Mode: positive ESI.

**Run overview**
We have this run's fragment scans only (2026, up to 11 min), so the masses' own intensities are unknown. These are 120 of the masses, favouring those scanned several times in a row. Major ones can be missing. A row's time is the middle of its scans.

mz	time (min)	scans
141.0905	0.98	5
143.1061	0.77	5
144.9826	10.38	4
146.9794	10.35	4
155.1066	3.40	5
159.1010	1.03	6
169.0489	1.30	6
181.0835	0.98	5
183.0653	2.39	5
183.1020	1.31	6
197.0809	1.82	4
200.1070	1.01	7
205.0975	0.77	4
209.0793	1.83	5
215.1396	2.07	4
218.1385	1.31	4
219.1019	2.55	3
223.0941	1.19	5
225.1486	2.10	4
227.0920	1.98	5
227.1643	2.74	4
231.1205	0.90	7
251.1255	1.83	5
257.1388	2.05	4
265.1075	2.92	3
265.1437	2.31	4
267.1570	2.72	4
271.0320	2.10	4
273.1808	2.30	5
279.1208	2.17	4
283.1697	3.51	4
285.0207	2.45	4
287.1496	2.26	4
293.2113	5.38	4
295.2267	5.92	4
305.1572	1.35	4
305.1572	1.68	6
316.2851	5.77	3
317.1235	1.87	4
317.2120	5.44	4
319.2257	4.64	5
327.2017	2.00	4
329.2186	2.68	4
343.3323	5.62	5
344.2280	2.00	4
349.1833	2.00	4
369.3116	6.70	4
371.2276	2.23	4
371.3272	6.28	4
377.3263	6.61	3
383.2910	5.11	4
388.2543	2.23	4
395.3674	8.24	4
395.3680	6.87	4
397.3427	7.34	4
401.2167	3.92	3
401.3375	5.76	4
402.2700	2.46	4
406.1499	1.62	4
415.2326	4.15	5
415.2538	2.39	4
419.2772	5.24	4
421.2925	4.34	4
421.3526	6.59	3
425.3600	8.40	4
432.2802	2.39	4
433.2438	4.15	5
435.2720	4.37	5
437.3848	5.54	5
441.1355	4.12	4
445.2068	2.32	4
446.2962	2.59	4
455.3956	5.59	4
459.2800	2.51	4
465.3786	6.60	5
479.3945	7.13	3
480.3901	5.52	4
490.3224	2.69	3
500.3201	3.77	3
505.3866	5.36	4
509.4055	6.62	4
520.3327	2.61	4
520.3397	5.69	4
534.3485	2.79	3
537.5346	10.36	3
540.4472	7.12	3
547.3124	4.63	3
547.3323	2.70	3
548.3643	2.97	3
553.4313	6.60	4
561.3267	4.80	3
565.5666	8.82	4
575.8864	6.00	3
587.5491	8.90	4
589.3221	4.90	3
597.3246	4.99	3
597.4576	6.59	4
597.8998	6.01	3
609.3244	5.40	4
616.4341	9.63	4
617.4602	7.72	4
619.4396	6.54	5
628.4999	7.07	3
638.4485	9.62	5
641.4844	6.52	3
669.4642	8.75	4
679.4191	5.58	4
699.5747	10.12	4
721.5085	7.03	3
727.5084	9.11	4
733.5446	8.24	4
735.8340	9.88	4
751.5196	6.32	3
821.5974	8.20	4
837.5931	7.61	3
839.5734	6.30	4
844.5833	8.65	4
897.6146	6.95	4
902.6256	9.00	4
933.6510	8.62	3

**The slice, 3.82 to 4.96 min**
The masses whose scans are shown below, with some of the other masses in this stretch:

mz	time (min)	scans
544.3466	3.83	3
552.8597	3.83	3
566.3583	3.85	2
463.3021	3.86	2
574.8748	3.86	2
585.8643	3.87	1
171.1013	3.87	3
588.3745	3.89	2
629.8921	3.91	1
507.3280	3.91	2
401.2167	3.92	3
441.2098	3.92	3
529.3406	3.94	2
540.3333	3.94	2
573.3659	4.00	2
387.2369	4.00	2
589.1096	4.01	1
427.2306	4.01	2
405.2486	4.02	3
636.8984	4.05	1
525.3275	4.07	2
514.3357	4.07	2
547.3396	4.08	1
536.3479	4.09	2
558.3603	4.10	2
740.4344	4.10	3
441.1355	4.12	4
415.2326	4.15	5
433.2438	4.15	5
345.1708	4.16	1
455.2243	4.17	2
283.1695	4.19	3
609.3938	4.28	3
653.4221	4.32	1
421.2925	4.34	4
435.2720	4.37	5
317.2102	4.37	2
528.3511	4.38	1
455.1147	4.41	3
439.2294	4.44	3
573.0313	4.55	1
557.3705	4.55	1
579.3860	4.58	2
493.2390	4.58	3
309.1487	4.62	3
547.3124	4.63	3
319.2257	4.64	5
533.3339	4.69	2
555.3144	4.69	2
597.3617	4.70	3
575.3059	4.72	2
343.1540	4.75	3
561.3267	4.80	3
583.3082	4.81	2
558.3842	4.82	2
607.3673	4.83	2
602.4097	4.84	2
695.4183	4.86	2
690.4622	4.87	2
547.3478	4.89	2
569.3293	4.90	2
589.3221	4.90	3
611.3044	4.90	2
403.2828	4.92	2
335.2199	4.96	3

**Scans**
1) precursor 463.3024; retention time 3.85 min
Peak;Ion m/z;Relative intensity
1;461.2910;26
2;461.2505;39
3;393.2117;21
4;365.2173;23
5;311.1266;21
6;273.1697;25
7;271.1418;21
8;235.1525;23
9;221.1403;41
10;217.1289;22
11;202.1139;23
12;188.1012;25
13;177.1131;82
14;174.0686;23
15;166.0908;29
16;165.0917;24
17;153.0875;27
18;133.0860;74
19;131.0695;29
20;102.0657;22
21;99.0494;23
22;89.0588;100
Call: Small ions: 133.0860 C6H13O3+, 102.0657 C3H8N3O+. Possible markers: 133.0860 (polyethylene glycol unit). No confident formula. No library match.

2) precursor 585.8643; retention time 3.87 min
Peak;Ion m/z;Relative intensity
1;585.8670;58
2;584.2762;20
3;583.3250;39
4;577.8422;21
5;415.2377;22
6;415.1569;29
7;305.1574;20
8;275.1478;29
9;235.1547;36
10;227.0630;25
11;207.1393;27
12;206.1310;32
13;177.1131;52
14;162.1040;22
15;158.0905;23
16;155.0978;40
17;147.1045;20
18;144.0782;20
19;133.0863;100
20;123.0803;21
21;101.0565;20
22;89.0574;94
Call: Small ions: 133.0863 C6H13O3+, 123.0803 C8H11O+. Possible markers: 133.0863 (polyethylene glycol unit). No confident formula. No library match.

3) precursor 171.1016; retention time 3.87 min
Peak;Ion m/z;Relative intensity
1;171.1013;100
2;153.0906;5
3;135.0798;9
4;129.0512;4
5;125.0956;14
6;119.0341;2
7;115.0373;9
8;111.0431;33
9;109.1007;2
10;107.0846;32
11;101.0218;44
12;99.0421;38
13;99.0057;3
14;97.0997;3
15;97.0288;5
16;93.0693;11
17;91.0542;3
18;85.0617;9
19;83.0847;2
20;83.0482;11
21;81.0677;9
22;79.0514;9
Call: Likely formula C9H14O3 ([M+H]+, ion C9H15O3+). (p = 0.95).
Peak formulas, by exact mass: 171.1013: C9H15O3+ (precursor); 153.0906: C9H13O2+ (loss of H2O); 135.0798: C9H11O+ (loss of 2 H2O); 125.0956: C8H13O+ (loss of CH2O2); 111.0431: C6H7O2+ (loss of C3H8O); 109.1007: C8H13+ (loss of CH2O3); 107.0846: C8H11+ (loss of CH2O2 + H2O); 97.0288: C5H5O2+ (loss of C4H10O); 93.0693: C7H9+ (loss of C2H6O3); 91.0542: C7H7+; 83.0847: C6H11+ (loss of C3H4O3); 83.0482: C5H7O+ (loss of C4H8O2)

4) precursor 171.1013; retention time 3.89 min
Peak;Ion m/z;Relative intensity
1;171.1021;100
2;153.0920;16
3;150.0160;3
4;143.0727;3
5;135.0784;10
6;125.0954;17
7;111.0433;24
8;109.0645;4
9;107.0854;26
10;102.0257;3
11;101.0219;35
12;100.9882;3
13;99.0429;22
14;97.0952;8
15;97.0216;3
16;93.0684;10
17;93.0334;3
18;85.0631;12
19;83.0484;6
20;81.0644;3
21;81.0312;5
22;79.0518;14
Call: Composition C9H15O3+; not identified further. A better scan would help confirm this.

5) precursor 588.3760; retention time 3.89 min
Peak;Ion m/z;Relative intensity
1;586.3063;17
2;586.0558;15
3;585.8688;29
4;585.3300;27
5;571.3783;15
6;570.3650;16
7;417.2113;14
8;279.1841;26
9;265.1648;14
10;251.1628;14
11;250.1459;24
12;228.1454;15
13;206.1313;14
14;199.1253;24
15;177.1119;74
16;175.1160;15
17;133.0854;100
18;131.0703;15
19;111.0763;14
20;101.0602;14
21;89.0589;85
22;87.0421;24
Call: Tentative composition C30H54NO10+. A better scan would help confirm this.

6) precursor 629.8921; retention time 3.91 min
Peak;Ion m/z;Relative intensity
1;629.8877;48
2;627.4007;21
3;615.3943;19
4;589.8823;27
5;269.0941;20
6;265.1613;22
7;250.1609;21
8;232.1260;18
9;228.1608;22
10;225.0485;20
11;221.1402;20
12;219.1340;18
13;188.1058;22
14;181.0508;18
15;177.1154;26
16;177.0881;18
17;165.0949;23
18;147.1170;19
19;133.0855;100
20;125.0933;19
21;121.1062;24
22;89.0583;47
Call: Small ions: 147.1170 C11H15+, 133.0855 C6H13O3+. Possible markers: 133.0855 (polyethylene glycol unit). No confident formula. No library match.

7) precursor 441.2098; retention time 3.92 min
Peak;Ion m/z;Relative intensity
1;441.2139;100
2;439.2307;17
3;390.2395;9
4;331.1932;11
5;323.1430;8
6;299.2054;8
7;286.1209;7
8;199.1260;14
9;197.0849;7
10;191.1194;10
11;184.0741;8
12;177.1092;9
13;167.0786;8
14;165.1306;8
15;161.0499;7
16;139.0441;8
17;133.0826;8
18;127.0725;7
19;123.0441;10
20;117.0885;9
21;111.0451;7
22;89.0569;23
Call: Small ions: 123.0441 C7H7O2+. No confident formula. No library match.

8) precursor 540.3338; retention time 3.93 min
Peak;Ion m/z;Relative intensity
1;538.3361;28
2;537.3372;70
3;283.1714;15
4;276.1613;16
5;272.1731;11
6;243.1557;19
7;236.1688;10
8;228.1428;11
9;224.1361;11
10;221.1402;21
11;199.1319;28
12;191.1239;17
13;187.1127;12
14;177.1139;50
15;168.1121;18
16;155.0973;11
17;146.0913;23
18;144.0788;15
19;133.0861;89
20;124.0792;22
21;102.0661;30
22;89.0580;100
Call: Small ions: 133.0861 C6H13O3+, 102.0661 C3H8N3O+. Possible markers: 133.0861 (polyethylene glycol unit). No confident formula. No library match.

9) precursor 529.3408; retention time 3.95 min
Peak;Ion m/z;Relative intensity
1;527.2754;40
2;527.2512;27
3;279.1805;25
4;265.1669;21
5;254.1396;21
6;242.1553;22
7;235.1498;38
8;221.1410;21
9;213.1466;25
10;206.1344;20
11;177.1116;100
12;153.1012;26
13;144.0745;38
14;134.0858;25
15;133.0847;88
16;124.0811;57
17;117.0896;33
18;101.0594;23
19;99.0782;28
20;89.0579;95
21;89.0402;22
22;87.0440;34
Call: Small ions: 101.0594 C5H9O2+, 87.0440 C4H7O2+. No confident formula. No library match.

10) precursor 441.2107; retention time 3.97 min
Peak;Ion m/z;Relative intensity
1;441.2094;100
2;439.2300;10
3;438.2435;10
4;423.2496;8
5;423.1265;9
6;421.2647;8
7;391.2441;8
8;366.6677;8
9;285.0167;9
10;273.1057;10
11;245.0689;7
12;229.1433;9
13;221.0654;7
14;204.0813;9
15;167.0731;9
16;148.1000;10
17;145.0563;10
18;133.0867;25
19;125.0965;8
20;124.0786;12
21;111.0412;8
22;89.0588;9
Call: Tentative composition C21H30N4NaO5+. This ion alone may not settle the call.

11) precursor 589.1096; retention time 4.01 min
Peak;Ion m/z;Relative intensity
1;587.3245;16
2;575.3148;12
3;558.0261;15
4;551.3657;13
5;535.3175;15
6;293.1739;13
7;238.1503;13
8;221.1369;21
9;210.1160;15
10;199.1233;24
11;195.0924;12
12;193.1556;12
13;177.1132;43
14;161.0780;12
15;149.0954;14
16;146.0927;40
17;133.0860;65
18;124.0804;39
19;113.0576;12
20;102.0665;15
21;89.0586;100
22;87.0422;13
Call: Small ions: 149.0954 C10H13O+, 133.0860 C6H13O3+, 102.0665 C3H8N3O+. Possible markers: 133.0860 (polyethylene glycol unit). No confident formula. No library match.

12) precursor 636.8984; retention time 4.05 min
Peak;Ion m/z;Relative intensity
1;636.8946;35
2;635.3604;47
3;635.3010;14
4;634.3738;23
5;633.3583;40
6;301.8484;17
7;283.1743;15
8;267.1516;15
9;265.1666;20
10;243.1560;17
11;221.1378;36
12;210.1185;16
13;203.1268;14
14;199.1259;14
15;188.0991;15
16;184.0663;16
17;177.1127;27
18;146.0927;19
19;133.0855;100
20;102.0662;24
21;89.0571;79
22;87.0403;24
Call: Small ions: 133.0855 C6H13O3+, 102.0662 C3H8N3O+. Possible markers: 133.0855 (polyethylene glycol unit). No confident formula. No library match.

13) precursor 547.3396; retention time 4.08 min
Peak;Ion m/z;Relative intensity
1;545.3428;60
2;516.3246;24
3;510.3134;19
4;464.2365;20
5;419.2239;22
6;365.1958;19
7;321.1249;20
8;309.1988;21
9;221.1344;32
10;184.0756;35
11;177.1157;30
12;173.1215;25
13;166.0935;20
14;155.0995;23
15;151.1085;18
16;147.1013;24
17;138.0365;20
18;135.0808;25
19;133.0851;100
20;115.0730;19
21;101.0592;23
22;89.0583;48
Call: Small ions: 147.1013 C7H15O3+, 101.0592 C5H9O2+. No confident formula. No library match.

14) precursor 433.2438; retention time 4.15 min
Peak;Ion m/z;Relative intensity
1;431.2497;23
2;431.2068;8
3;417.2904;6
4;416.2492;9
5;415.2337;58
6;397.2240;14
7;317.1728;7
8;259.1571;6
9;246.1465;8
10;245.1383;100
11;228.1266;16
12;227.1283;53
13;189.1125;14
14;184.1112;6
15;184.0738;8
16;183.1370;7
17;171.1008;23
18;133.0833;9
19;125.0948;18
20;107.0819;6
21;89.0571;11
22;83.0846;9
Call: Tentative composition C21H37O9+.
Peak formulas, by exact mass: 245.1383: C12H21O5+; 227.1283: C12H19O4+; 189.1125: C9H17O4+; 183.1370: C11H19O2+; 171.1008: C9H15O3+; 83.0846: C6H11+

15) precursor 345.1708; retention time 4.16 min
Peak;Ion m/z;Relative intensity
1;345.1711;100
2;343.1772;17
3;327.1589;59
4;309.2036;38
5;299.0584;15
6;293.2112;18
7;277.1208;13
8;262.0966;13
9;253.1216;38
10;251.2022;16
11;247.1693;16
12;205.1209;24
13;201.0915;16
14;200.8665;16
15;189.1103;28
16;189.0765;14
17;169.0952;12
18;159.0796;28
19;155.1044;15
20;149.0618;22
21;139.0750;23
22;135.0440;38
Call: Tentative composition C20H25O5+. A better scan would help confirm this.

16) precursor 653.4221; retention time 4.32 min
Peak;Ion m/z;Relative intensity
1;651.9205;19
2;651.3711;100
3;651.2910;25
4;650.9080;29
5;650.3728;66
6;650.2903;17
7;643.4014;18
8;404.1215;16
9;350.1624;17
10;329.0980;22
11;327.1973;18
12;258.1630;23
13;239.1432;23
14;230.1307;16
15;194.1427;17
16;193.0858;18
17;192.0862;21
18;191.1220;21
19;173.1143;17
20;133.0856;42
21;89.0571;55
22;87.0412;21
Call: Small ions: 133.0856 C6H13O3+. Possible markers: 133.0856 (polyethylene glycol unit). No confident formula. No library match.

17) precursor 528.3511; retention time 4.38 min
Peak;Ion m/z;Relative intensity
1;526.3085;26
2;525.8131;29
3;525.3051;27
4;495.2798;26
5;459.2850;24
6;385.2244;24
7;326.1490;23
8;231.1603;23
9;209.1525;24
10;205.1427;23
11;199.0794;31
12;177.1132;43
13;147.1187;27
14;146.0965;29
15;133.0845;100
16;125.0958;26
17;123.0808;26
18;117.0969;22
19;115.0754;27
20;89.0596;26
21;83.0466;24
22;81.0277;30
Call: Small ions: 146.0965 C10H12N+, 125.0958 C8H13O+, 123.0808 C8H11O+, 115.0754 C6H11O2+, 89.0596 C4H9O2+. Possible markers: 89.0596 (polyethylene glycol unit). No confident formula. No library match.

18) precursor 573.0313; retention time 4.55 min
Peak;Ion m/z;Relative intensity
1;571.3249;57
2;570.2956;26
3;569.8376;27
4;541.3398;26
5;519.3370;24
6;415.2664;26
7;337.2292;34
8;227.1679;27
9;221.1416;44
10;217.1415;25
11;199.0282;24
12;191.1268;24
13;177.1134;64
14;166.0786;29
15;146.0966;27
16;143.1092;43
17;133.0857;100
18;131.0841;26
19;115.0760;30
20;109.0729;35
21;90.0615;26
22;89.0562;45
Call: Small ions: 146.0966 C10H12N+, 133.0857 C6H13O3+. Possible markers: 133.0857 (polyethylene glycol unit). No confident formula. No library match.

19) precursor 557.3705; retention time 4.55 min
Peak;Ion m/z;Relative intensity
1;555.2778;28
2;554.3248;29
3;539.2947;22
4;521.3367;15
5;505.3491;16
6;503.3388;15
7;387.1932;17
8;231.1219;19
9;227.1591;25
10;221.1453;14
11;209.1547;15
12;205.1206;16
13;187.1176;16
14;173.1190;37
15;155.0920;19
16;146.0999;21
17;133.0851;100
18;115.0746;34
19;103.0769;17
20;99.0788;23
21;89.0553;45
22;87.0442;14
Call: Losses from the precursor: 3 H2O to 503.3388. Small ions: 155.0920 C6H11N4O+, 87.0442 C4H7O2+. No confident formula. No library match.

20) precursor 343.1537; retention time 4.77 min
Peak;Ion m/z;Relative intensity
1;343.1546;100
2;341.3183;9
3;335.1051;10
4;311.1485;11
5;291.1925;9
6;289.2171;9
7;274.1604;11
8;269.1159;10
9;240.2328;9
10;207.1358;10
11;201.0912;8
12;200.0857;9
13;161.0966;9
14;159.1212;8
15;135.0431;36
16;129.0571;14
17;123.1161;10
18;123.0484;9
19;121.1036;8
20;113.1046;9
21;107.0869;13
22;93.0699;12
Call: Likely formula C20H22O5 ([M+H]+, ion C20H23O5+).

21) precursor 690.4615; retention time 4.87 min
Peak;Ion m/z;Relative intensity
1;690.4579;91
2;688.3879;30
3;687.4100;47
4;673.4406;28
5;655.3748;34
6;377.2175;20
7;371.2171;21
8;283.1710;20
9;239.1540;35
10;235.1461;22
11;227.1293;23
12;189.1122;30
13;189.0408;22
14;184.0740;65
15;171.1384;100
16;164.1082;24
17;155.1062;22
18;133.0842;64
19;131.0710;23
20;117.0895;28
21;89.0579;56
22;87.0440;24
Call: Small ions: 155.1062 C9H15O2+, 87.0440 C4H7O2+. No confident formula. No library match.

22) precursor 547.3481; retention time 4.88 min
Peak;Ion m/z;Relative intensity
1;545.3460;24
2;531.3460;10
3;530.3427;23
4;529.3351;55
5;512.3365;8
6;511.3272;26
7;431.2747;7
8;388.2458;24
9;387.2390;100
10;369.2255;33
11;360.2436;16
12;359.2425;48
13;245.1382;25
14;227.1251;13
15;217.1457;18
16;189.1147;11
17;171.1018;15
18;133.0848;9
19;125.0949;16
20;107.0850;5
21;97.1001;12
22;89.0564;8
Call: Tentative composition C28H51O10+. (p = 0.88).
Peak formulas, by exact mass: 530.3427: C28H50O9+•; 529.3351: C28H49O9+ (loss of H2O); 511.3272: C28H47O8+ (loss of 2 H2O); 369.2255: C20H33O6+; 359.2425: C19H35O6+; 245.1382: C12H21O5+; 171.1018: C9H15O3+; 133.0848: C6H13O3+; 125.0949: C8H13O+; 107.0850: C8H11+; 97.1001: C7H13+

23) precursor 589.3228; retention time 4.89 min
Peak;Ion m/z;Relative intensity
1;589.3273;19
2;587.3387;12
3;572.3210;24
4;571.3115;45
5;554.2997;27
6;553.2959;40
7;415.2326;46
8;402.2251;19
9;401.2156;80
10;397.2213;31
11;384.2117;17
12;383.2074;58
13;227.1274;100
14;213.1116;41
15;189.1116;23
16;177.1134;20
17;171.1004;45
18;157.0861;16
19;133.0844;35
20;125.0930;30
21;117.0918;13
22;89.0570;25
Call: Tentative composition C29H49O12+.
Peak formulas, by exact mass: 589.3273: C29H49O12+ (precursor); 571.3115: C29H47O11+ (loss of H2O); 415.2326: C21H35O8+; 402.2251: C20H34O8+•; 401.2156: C20H33O8+; 397.2213: C21H33O7+; 227.1274: C12H19O4+; 213.1116: C11H17O4+; 189.1116: C9H17O4+; 171.1004: C9H15O3+; 157.0861: C8H13O3+

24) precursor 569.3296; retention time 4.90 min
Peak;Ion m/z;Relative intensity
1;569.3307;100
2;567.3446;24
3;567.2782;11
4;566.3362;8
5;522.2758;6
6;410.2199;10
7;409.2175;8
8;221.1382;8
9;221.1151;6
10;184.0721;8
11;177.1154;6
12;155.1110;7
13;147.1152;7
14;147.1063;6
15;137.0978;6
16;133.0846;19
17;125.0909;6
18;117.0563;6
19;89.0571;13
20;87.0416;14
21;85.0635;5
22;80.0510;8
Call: No confident formula. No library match.

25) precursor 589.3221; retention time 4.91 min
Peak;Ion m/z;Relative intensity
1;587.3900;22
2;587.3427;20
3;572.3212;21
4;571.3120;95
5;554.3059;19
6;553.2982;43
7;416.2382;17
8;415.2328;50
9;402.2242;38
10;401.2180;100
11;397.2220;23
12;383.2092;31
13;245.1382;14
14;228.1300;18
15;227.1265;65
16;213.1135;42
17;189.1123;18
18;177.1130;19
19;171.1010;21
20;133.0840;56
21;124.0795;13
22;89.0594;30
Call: Composition C29H49O12+; not identified further.

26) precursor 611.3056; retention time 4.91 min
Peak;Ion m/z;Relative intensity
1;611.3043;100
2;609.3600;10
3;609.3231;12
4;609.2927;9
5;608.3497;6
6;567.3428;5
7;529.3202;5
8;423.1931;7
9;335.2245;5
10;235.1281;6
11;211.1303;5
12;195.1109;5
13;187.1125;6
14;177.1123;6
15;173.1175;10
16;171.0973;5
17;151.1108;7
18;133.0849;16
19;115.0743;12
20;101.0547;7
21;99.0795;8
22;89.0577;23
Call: Tentative composition C29H48NaO12+. A better scan would help confirm this.

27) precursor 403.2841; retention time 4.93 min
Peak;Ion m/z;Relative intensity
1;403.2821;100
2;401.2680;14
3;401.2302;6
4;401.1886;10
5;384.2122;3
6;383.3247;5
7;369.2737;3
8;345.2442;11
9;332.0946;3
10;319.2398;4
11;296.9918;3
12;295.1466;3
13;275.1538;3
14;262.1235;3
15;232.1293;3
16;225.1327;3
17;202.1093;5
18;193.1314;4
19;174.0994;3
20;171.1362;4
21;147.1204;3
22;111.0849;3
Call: Tentative composition C25H39O4+.

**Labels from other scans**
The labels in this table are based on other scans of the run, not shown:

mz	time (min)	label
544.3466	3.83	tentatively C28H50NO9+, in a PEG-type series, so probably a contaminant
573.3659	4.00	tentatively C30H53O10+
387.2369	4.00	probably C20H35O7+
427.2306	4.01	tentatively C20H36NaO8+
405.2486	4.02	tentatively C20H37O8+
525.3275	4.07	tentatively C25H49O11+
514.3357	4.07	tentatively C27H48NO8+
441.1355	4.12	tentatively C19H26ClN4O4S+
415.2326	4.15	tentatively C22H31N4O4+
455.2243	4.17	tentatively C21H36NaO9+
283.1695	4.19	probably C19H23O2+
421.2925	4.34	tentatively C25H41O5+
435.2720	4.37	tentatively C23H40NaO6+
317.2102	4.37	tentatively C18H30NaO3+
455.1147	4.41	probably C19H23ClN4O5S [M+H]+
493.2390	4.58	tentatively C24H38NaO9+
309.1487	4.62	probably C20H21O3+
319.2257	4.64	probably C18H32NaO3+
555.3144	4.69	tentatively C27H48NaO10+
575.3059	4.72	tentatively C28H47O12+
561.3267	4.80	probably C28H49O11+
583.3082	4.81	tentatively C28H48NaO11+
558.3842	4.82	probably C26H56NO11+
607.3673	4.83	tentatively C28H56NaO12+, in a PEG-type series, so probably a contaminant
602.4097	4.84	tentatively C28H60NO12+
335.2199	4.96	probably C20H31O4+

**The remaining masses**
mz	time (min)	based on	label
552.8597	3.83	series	probably an ethoxylated polymer, one of a series with steps of C2H4O
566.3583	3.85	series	probably an ethoxylated polymer, one of a series with steps of C2H4O
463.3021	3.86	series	probably an ethoxylated polymer, one of a series with steps of C2H4O
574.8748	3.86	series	probably an ethoxylated polymer, one of a series with steps of C2H4O
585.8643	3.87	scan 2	unassigned
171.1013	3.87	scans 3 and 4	probably C9H14O3 [M+H]+
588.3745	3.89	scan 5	tentatively C30H54NO10+, in a PEG-type series, so probably a contaminant
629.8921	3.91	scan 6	unassigned
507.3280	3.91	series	probably an ethoxylated polymer, one of a series with steps of C2H4O
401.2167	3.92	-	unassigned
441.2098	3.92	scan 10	tentatively C21H30N4NaO5+
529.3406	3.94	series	probably an ethoxylated polymer, one of a series with steps of C2H4O
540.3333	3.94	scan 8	unassigned
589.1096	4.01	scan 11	unassigned
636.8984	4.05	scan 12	unassigned
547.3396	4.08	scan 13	unassigned
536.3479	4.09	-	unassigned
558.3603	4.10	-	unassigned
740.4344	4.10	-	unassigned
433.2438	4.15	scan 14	tentatively C21H37O9+
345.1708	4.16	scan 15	tentatively C20H25O5+
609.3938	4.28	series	probably an ethoxylated polymer, one of a series with steps of C2H4O
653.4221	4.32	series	probably an ethoxylated polymer, one of a series with steps of C2H4O
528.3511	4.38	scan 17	unassigned
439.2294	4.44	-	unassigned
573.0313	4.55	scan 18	unassigned
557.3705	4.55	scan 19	unassigned
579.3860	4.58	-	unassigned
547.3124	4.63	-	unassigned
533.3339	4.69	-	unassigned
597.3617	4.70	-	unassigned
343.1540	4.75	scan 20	probably C20H22O5 [M+H]+
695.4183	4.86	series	probably an ethoxylated polymer, one of a series with steps of C2H4O
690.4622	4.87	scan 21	unassigned
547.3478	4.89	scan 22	tentatively C28H51O10+
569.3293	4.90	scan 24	unassigned
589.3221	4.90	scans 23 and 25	tentatively C29H49O12+
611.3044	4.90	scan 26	tentatively C29H48NaO12+
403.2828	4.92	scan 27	tentatively C25H39O4+